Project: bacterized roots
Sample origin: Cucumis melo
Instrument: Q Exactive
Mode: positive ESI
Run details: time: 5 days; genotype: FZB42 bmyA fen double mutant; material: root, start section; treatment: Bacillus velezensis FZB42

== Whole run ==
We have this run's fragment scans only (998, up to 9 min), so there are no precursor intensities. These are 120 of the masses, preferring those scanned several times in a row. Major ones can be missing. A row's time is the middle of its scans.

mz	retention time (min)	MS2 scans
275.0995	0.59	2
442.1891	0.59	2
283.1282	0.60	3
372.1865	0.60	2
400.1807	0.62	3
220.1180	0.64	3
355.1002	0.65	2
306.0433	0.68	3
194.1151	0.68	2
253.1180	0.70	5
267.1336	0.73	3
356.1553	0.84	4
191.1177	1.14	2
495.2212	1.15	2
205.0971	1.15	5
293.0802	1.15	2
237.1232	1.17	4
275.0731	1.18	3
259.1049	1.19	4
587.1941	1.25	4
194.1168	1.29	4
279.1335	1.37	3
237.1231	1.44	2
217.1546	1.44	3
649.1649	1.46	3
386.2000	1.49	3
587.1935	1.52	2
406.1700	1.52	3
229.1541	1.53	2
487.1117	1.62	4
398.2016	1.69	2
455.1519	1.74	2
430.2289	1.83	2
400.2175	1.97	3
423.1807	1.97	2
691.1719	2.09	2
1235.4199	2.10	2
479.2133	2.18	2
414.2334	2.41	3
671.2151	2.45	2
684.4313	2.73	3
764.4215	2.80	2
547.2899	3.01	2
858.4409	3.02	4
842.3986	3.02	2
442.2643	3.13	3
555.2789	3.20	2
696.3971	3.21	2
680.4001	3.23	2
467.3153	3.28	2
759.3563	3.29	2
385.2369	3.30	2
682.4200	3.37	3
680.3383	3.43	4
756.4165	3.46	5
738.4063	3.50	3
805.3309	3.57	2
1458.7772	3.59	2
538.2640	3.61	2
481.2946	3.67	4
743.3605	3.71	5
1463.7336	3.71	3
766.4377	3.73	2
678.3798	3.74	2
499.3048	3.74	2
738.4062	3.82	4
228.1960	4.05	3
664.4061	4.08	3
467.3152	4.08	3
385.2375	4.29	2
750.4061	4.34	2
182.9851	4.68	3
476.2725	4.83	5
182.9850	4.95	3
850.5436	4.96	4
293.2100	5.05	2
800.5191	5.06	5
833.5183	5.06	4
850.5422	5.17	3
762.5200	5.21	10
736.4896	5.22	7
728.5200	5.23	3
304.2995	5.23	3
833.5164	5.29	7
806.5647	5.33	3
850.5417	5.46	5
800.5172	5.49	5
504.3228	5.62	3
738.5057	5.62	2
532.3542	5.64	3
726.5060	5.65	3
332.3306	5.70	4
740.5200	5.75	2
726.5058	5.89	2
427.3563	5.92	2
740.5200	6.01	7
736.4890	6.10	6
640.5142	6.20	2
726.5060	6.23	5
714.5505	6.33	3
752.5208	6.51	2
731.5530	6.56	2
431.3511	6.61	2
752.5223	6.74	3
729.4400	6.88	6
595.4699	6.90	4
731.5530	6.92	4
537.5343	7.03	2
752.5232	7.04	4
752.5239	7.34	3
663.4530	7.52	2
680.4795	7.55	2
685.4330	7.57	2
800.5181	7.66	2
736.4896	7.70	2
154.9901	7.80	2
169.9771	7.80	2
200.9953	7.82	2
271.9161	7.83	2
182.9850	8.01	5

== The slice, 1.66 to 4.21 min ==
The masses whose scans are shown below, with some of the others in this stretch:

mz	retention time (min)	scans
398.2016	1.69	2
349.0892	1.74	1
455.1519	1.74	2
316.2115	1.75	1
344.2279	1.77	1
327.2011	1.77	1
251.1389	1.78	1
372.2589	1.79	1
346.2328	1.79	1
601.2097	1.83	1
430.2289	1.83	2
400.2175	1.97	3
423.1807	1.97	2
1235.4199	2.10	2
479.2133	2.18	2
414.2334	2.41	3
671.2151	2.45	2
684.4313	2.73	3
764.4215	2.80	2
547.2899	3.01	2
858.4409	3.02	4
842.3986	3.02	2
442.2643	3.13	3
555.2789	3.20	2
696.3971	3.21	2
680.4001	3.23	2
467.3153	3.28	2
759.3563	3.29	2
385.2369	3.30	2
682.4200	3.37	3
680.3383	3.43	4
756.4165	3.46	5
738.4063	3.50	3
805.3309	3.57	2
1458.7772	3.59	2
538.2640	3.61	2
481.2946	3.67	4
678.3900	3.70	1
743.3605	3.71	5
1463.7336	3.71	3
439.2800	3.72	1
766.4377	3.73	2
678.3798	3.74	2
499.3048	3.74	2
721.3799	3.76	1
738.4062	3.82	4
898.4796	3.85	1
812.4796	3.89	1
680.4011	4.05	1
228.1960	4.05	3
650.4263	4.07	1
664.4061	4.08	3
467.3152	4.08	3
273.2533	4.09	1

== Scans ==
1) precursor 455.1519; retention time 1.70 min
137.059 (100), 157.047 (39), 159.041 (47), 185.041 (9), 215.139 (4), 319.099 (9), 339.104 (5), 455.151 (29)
Ion C19H28NaO11+, likely [M+Na]+ of C19H28O11; structure open. Confidence 0.99.
Annotated peaks:
455.151 precursor
339.104 C14H20NaO8+
319.099 C11H20NaO9+
185.041 C6H10NaO5+
159.041 C8H8NaO2+
157.047 C5H10NaO4+
137.059 C8H9O2+

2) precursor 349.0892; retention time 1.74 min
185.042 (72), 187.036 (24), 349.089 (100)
Ion C15H18NaO8+, likely [M+Na]+ of C15H18O8; structure open. Confidence 0.99.
Annotated peaks:
349.089 precursor
187.036 C9H8NaO3+
185.042 C6H10NaO5+
Possible structures for C15H18O8 [M+Na]+ (probability):
O=C(C=Cc1ccccc1O)OC1OC(CO)C(O)C(O)C1O (8%)
O=C(O)C=Cc1ccccc1OC1OC(CO)C(O)C(O)C1O (5%)
O=C(O)C=Cc1ccc(OC2OC(CO)C(O)C(O)C2O)cc1 (5%)
Coumaroyl Hexoside, O=C(C=Cc1ccc(O)cc1)OC1OC(CO)C(O)C(O)C1O (5%)
something else (77%)

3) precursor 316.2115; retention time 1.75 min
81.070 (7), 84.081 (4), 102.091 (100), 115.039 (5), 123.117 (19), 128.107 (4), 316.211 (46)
Ion C16H30NO5+, likely [M+H]+ of C16H29NO5; structure open. Confidence 0.91. Likely class: Fatty Acyls.
Annotated peaks:
316.211 precursor
128.107 C7H14NO+
123.117 C9H15+
115.039 C5H7O3+
102.091 C5H12NO+
81.070 C6H9+
Possible structures for C16H29NO5 [M+H]+ (probability):
COC(=O)CCC(=O)OCCN1C(C)(C)CC(O)CC1(C)C (11%)
CC1(C)CC(OC(=O)CCCC(=O)O)CC(C)(C)N1CCO (in silico) (3%)
COC(=O)CCC(=O)OC1CC(C)(C)N(CCO)C(C)(C)C1 (in silico) (3%)
something else (83%)

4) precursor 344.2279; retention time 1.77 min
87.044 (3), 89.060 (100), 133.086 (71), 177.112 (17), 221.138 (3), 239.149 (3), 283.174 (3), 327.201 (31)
heptaethylene glycol, OCCOCCOCCOCCOCCOCCOCCO; C14H30O8, [M+NH4]+. No standard was run. Confidence 0.96. Likely class: Organooxygen compounds.
Annotated peaks:
327.201 C14H31O8+ loss of NH3
177.112 C8H17O4+ (*CCOCCOCCOCCO)
133.086 C6H13O3+ (*CCOCCOCCO)
89.060 C4H9O2+ (*CCOCCO)
Possible structures for C14H30O8 [M+NH4]+ (probability):
heptaethylene glycol, OCCOCCOCCOCCOCCOCCOCCO (96%)
something else (4%)

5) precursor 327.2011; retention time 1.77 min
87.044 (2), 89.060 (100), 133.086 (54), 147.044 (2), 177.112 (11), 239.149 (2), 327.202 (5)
Elutes with scan 4, and the two masses fit one molecule, C14H30O8, as [M+NH4]+ there and [M+H]+ here. That would make the ion C14H31O8+.
Annotated peaks:
327.202 precursor
177.112 C8H17O4+
133.086 C6H13O3+
89.060 C4H9O2+

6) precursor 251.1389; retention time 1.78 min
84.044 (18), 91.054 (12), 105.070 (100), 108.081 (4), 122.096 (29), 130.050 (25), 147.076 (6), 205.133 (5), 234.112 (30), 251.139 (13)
Ion C13H19N2O3+, likely [M+H]+ of C13H18N2O3; structure open. Confidence 0.98. Likely class: Carboxylic acids and derivatives.
Annotated peaks:
251.139 precursor
234.112 C13H16NO3+ loss of NH3
205.133 C12H17N2O+ loss of CH2O2
147.076 C5H11N2O3+
130.050 C5H8NO3+
122.096 C8H12N+
105.070 C8H9+
91.054 C7H7+
84.044 C4H6NO+
Possible structures for C13H18N2O3 [M+H]+ (probability):
2-amino-5-oxo-5-(2-phenylethylamino)pentanoic acid, NC(CCC(=O)NCCc1ccccc1)C(=O)O (in silico) (23%)
something else (77%)

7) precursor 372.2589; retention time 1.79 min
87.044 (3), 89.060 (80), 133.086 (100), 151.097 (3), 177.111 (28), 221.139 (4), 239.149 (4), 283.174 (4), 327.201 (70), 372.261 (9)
Ion C16H38NO8+, likely [M+NH4]+ of C16H34O8; structure open. Confidence 0.95.
Annotated peaks:
372.261 precursor
327.201 C14H31O8+ loss of C2H7N
177.111 C8H17O4+
133.086 C6H13O3+
89.060 C4H9O2+
Possible structures for C16H34O8 [M+NH4]+ (probability):
CCOCCOCCOCCOCCOCCOCCOCCO (20%)
something else (80%)

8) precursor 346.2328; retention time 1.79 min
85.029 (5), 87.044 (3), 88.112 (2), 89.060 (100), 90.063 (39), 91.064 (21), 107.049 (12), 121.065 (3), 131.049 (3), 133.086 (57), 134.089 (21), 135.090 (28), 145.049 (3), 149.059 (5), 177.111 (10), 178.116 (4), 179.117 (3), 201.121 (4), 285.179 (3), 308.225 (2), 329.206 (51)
Level 4: C16H31N3O5 | [M+H]+.
Annotated peaks:
329.206 C16H29N2O5+ loss of NH3
177.111 C8H17O4+
149.059 C9H9O2+
133.086 C6H13O3+
107.049 C7H7O+
89.060 C4H9O2+
85.029 C4H5O2+

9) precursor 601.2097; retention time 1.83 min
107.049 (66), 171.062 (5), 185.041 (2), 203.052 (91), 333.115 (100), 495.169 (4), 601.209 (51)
Ion C25H38NaO15+, likely [M+Na]+ of C25H38O15; structure open. Confidence 0.99. Likely class: Organooxygen compounds.
Annotated peaks:
601.209 precursor
333.115 C12H22NaO9+
203.052 C6H12NaO6+
171.062 C6H12NaO4+
107.049 C7H7O+
Possible structures for C25H38O15 [M+Na]+ (probability):
CCC(C)(OC1OC(CO)C(O)C(O)C1O)C(O)C(=O)OCc1ccc(OC2OC(CO)C(O)C(O)C2O)cc1 (in silico) (11%)
CCC(C)(O)C(OC1OC(CO)C(O)C(O)C1O)C(=O)OCc1ccc(OC2OC(CO)C(O)C(O)C2O)cc1 (in silico) (3%)
something else (86%)

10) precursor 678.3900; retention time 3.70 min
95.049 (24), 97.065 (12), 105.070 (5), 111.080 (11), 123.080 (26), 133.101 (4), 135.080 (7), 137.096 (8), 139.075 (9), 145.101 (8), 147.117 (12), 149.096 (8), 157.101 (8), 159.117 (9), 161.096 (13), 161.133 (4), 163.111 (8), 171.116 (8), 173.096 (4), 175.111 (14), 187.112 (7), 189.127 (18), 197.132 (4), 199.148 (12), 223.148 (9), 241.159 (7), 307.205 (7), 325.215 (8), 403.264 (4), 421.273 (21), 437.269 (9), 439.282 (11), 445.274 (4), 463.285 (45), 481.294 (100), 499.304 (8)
Fragments with one fitting formula: 171.116 C13H15+, 159.117 C12H15+, 157.101 C12H13+, 147.117 C11H15+, 145.101 C11H13+, 137.096 C9H13O+, 111.080 C7H11O+, 97.065 C6H9O+, 95.049 C6H7O+.

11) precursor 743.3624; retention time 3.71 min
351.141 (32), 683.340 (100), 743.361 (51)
Likely Cucurbitacin B 2-O-beta-D-glucoside, CC(=O)OC(C)(C)C=CC(=O)C(C)(O)C1C(O)CC2(C)C3CC=C4C(CC(OC5OC(CO)C(O)C(O)C5O)C(=O)C4(C)C)C3(C)C(=O)CC12C or a close isomer (C38H56O13, [M+Na]+). Confidence 0.87. Likely class: Steroids and steroid derivatives.
Annotated peaks:
743.361 precursor
683.340 C36H52NaO11+ loss of C2H4O2
351.141 C16H24NaO7+
Possible structures for C38H56O13 [M+Na]+ (probability):
Cucurbitacin B 2-O-beta-D-glucoside, CC(=O)OC(C)(C)C=CC(=O)C(C)(O)C1C(O)CC2(C)C3CC=C4C(CC(OC5OC(CO)C(O)C(O)C5O)C(=O)C4(C)C)C3(C)C(=O)CC12C (49%)
CC(=O)OC(C)(C)C=CC(=O)C(C)(O)C1C(OC2OC(CO)C(O)C(O)C2O)CC2(C)C3CC=C4C(CC(O)C(=O)C4(C)C)C3(C)C(=O)CC12C (5%)
CC(=O)OC(C)(C)C=CC(=O)C(C)(O)C1C(O)CC2(C)C3CC=C4C(CC5OC6OC(CO)C(O)C(O)C6OC5(O)C4(C)C)C3(C)C(=O)CC12C (5%)
something else (41%)

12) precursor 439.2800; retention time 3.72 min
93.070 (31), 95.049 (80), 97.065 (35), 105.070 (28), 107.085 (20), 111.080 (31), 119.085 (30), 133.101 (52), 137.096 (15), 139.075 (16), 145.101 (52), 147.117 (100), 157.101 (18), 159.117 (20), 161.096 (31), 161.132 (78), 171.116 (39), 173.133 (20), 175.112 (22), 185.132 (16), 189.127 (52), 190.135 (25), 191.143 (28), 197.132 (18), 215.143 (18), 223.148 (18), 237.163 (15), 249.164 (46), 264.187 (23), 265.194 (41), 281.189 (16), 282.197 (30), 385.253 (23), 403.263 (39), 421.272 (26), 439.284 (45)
Fragments with one fitting formula: 173.133 C13H17+, 171.116 C13H15+, 161.132 C12H17+, 159.117 C12H15+, 157.101 C12H13+, 147.117 C11H15+, 145.101 C11H13+, 137.096 C9H13O+, 133.101 C10H13+, 119.085 C9H11+, 111.080 C7H11O+, 107.085 C8H11+, 105.070 C8H9+, 97.065 C6H9O+, 95.049 C6H7O+, 93.070 C7H9+.

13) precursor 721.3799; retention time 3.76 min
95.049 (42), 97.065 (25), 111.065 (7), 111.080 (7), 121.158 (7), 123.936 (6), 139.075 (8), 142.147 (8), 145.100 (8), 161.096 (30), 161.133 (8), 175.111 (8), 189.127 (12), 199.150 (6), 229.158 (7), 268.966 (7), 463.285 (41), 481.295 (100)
Comes out with scan 11, and together they fit one molecule, C38H56O13, as [M+Na]+ there and [M+H]+ here. Likely Cucurbitacin B 2-O-beta-D-glucoside, CC(=O)OC(C)(C)C=CC(=O)C(C)(O)C1C(O)CC2(C)C3CC=C4C(CC(OC5OC(CO)C(O)C(O)C5O)C(=O)C4(C)C)C3(C)C(=O)CC12C or a close isomer (C38H56O13, [M+H]+). Confidence 0.75. Likely class: Steroids and steroid derivatives.
Annotated peaks:
481.295 C30H41O5+
463.285 C30H39O4+
229.158 C16H21O+
189.127 C13H17O+
175.111 C12H15O+
161.133 C12H17+
161.096 C11H13O+
139.075 C8H11O2+
111.080 C7H11O+
97.065 C6H9O+
95.049 C6H7O+
Possible structures for C38H56O13 [M+H]+ (probability):
Cucurbitacin B 2-O-beta-D-glucoside, CC(=O)OC(C)(C)C=CC(=O)C(C)(O)C1C(O)CC2(C)C3CC=C4C(CC(OC5OC(CO)C(O)C(O)C5O)C(=O)C4(C)C)C3(C)C(=O)CC12C (15%)
something else (85%)

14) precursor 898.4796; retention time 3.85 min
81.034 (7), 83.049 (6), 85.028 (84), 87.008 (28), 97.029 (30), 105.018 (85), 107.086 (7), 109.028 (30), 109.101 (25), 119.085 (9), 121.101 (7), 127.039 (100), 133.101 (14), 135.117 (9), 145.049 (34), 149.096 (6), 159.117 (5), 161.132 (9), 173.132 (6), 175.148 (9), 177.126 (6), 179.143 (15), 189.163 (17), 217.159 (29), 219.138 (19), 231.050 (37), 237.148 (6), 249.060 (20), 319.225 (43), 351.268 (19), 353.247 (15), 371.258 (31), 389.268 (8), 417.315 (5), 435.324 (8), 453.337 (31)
Ion C45H72NO17+, likely [M+NH4]+ of C45H68O17; structure open. Confidence 0.82.
Annotated peaks:
453.337 C30H45O3+
435.324 C30H43O2+
417.315 C30H41O+
389.268 C24H37O4+
371.258 C24H35O3+
353.247 C24H33O2+
351.268 C25H35O+
319.225 C20H31O3+
249.060 C9H13O8+
237.148 C14H21O3+
231.050 C9H11O7+
219.138 C14H19O2+
217.159 C15H21O+
189.163 C14H21+
179.143 C12H19O+
177.126 C12H17O+
175.148 C13H19+
173.132 C13H17+
161.132 C12H17+
159.117 C12H15+
149.096 C10H13O+
145.049 C6H9O4+
135.117 C10H15+
133.101 C10H13+
127.039 C6H7O3+
121.101 C9H13+
119.085 C9H11+
109.101 C8H13+
109.028 C6H5O2+
107.086 C8H11+
105.018 C3H5O4+
97.029 C5H5O2+
87.008 C3H3O3+
85.028 C4H5O2+
83.049 C5H7O+
81.034 C5H5O+

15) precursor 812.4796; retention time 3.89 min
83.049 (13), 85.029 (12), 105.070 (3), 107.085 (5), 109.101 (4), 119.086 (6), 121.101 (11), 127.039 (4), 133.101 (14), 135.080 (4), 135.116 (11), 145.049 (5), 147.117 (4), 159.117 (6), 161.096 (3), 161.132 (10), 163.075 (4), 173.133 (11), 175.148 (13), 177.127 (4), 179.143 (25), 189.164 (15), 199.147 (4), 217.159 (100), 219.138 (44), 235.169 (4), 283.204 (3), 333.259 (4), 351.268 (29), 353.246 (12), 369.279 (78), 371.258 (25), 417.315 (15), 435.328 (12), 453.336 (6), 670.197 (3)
Ion C42H70NO14+, likely [M+NH4]+ of C42H66O14; structure open. Confidence 0.78.
Annotated peaks:
453.336 C30H45O3+
417.315 C30H41O+
371.258 C24H35O3+
369.279 C25H37O2+
353.246 C24H33O2+
351.268 C25H35O+
219.138 C14H19O2+
217.159 C15H21O+
199.147 C15H19+
189.164 C14H21+
179.143 C12H19O+
175.148 C13H19+
173.133 C13H17+
161.132 C12H17+
159.117 C12H15+
145.049 C6H9O4+
135.116 C10H15+
135.080 C9H11O+
133.101 C10H13+
127.039 C6H7O3+
121.101 C9H13+
119.086 C9H11+
109.101 C8H13+
107.085 C8H11+
85.029 C4H5O2+
83.049 C5H7O+

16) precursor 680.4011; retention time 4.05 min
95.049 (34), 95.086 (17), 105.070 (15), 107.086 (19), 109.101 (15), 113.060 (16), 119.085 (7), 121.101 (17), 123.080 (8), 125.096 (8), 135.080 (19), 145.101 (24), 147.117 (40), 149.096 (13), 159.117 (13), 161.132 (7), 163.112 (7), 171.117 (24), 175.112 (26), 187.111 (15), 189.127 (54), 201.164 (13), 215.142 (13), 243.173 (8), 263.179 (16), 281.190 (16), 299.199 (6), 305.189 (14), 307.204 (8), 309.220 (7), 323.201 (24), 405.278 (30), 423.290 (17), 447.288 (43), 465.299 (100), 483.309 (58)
Ion C36H58NO11+, likely [M+NH4]+ of C36H54O11; structure open. Confidence 0.91.
Annotated peaks:
483.309 C30H43O5+
423.290 C28H39O3+
323.201 C22H27O2+
309.220 C22H29O+
307.204 C22H27O+
305.189 C22H25O+
299.199 C20H27O2+
281.190 C20H25O+
263.179 C20H23+
243.173 C17H23O+
215.142 C15H19O+
201.164 C15H21+
189.127 C13H17O+
187.111 C13H15O+
175.112 C12H15O+
171.117 C13H15+
163.112 C11H15O+
161.132 C12H17+
159.117 C12H15+
149.096 C10H13O+
147.117 C11H15+
145.101 C11H13+
135.080 C9H11O+
125.096 C8H13O+
123.080 C8H11O+
121.101 C9H13+
119.085 C9H11+
113.060 C6H9O2+
109.101 C8H13+
107.086 C8H11+
105.070 C8H9+
95.086 C7H11+
95.049 C6H7O+

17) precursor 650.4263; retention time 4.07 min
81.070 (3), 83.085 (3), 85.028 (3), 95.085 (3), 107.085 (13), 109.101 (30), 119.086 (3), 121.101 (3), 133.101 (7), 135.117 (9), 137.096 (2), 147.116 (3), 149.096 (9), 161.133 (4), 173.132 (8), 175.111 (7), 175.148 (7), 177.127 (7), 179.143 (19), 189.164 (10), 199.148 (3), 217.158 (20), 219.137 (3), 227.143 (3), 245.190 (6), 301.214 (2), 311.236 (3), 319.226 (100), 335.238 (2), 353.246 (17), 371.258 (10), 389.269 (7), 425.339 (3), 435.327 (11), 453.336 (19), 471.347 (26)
Ion C36H60NO9+, likely [M+NH4]+ of C36H56O9; structure open. Confidence 0.81.
Annotated peaks:
471.347 C30H47O4+
453.336 C30H45O3+
389.269 C24H37O4+
371.258 C24H35O3+
353.246 C24H33O2+
319.226 C20H31O3+
245.190 C17H25O+
217.158 C15H21O+
189.164 C14H21+
179.143 C12H19O+
177.127 C12H17O+
175.148 C13H19+
175.111 C12H15O+
173.132 C13H17+
149.096 C10H13O+
135.117 C10H15+
133.101 C10H13+
109.101 C8H13+
107.085 C8H11+
Possible structures for C36H56O9 [M+NH4]+ (probability):
CC(C)=CC1CC(C)(O)C2C(CC3(C)C4CC=C5C(CCC(OC6OC(CO)C(O)C(O)C6O)C5(C)C)C4(C)C(=O)CC23C)O1 (in silico) (14%)
something else (86%)

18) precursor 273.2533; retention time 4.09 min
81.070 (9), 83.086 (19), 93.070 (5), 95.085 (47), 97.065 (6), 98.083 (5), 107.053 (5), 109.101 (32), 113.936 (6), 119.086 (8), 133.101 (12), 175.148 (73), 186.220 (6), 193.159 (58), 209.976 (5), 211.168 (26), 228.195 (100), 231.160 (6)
Neutral losses: C2H7N to 228.195. Fragments with one fitting formula: 109.101 C8H13+, 95.085 C7H11+, 83.086 C6H11+. Ranked ion formulas (unconfirmed): C15H33N2O2+ 0.16.

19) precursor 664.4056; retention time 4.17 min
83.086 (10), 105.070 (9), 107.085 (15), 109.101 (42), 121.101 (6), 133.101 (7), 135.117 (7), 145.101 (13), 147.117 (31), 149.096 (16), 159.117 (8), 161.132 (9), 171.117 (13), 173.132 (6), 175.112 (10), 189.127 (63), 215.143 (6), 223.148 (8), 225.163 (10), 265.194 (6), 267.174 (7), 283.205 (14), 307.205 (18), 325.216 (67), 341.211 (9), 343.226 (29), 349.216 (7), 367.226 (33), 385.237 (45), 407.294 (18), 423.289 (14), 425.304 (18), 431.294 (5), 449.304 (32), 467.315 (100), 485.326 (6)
Ion C36H58NO10+, likely [M+NH4]+ of C36H54O10; structure open. Confidence 0.90. Likely class: Steroids and steroid derivatives.
Annotated peaks:
485.326 C30H45O5+
467.315 C30H43O4+
425.304 C28H41O3+
423.289 C28H39O3+
407.294 C28H39O2+
385.237 C24H33O4+
367.226 C24H31O3+
349.216 C24H29O2+
343.226 C22H31O3+
341.211 C22H29O3+
325.216 C22H29O2+
307.205 C22H27O+
283.205 C20H27O+
267.174 C19H23O+
265.194 C20H25+
225.163 C17H21+
223.148 C17H19+
215.143 C15H19O+
189.127 C13H17O+
175.112 C12H15O+
173.132 C13H17+
171.117 C13H15+
161.132 C12H17+
159.117 C12H15+
149.096 C10H13O+
147.117 C11H15+
145.101 C11H13+
135.117 C10H15+
133.101 C10H13+
121.101 C9H13+
109.101 C8H13+
107.085 C8H11+
105.070 C8H9+
83.086 C6H11+
Possible structures for C36H54O10 [M+NH4]+ (probability):
CC(C)=CC1CC(C)(O)C2C(CC3(C)C4CC=C5C(CC(OC6OC(CO)C(O)C(O)C6O)C(=O)C5(C)C)C4(C)C(=O)CC23C)O1 (in silico) (12%)
something else (88%)

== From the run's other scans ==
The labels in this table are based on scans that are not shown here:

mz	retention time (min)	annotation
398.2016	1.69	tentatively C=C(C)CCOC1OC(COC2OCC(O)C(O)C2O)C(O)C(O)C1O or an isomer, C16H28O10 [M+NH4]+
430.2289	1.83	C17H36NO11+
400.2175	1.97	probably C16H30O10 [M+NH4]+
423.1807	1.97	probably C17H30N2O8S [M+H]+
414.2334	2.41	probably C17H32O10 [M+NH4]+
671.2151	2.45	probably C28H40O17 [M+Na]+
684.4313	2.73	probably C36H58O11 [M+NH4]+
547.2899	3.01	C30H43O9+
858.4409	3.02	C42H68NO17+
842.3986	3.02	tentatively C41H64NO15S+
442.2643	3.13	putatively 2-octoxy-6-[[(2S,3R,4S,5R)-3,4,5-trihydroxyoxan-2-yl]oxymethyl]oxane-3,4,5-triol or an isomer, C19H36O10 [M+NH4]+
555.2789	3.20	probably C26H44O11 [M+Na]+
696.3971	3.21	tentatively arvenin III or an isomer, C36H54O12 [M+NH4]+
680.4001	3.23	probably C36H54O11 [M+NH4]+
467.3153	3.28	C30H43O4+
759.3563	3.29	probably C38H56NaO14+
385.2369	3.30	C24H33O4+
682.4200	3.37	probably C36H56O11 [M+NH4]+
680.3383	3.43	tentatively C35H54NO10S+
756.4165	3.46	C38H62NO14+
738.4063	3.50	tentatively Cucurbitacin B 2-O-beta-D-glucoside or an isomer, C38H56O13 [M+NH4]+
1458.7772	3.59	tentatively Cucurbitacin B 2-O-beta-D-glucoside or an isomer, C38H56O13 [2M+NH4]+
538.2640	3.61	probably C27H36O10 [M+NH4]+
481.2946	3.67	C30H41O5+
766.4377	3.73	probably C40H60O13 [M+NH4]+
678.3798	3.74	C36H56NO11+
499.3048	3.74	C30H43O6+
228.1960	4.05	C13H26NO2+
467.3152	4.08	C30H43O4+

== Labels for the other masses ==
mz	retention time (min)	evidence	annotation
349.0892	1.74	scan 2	probably C15H18O8 [M+Na]+
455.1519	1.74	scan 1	probably C19H28O11 [M+Na]+
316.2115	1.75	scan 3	probably C16H29NO5 [M+H]+
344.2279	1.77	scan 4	heptaethylene glycol, C14H30O8 [M+NH4]+, usually a lab contaminant
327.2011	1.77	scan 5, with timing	probably [M+H]+ of the molecule that gives 344.2279 (heptaethylene glycol), usually a lab contaminant
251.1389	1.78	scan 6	probably C13H18N2O3 [M+H]+
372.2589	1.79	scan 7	probably C16H34O8 [M+NH4]+
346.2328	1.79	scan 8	probably C16H31N3O5 [M+H]+
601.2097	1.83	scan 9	probably C25H38O15 [M+Na]+
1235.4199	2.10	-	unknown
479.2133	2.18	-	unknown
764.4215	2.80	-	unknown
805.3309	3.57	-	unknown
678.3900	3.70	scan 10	unknown
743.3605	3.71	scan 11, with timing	probably [M+Na]+ of the molecule that gives 721.3799 (likely Cucurbitacin B 2-O-beta-D-glucoside or an isomer)
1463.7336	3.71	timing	probably [2M+Na]+ of the molecule that gives 721.3799 (likely Cucurbitacin B 2-O-beta-D-glucoside or an isomer)
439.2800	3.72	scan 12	unknown
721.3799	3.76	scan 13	likely Cucurbitacin B 2-O-beta-D-glucoside or an isomer, C38H56O13 [M+H]+
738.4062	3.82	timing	probably [M+NH4]+ of the molecule that gives 721.3799 (likely Cucurbitacin B 2-O-beta-D-glucoside or an isomer)
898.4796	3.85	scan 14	probably C45H68O17 [M+NH4]+
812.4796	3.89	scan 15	probably C42H66O14 [M+NH4]+
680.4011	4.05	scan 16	probably C36H54O11 [M+NH4]+
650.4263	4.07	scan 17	probably C36H56O9 [M+NH4]+
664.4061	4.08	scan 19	probably C36H54O10 [M+NH4]+
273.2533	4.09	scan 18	unknown

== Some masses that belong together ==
- At 1.77 min, 2 masses probably come from one molecule, heptaethylene glycol (C14H30O8), usually a lab contaminant: 344.2279 [M+NH4]+ and 327.2011 [M+H]+.
- At 3.76 min, 4 masses probably come from one molecule, likely Cucurbitacin B 2-O-beta-D-glucoside or an isomer (C38H56O13): 721.3799 [M+H]+, 743.3605 [M+Na]+, 738.4062 [M+NH4]+ and 1463.7336 [2M+Na]+.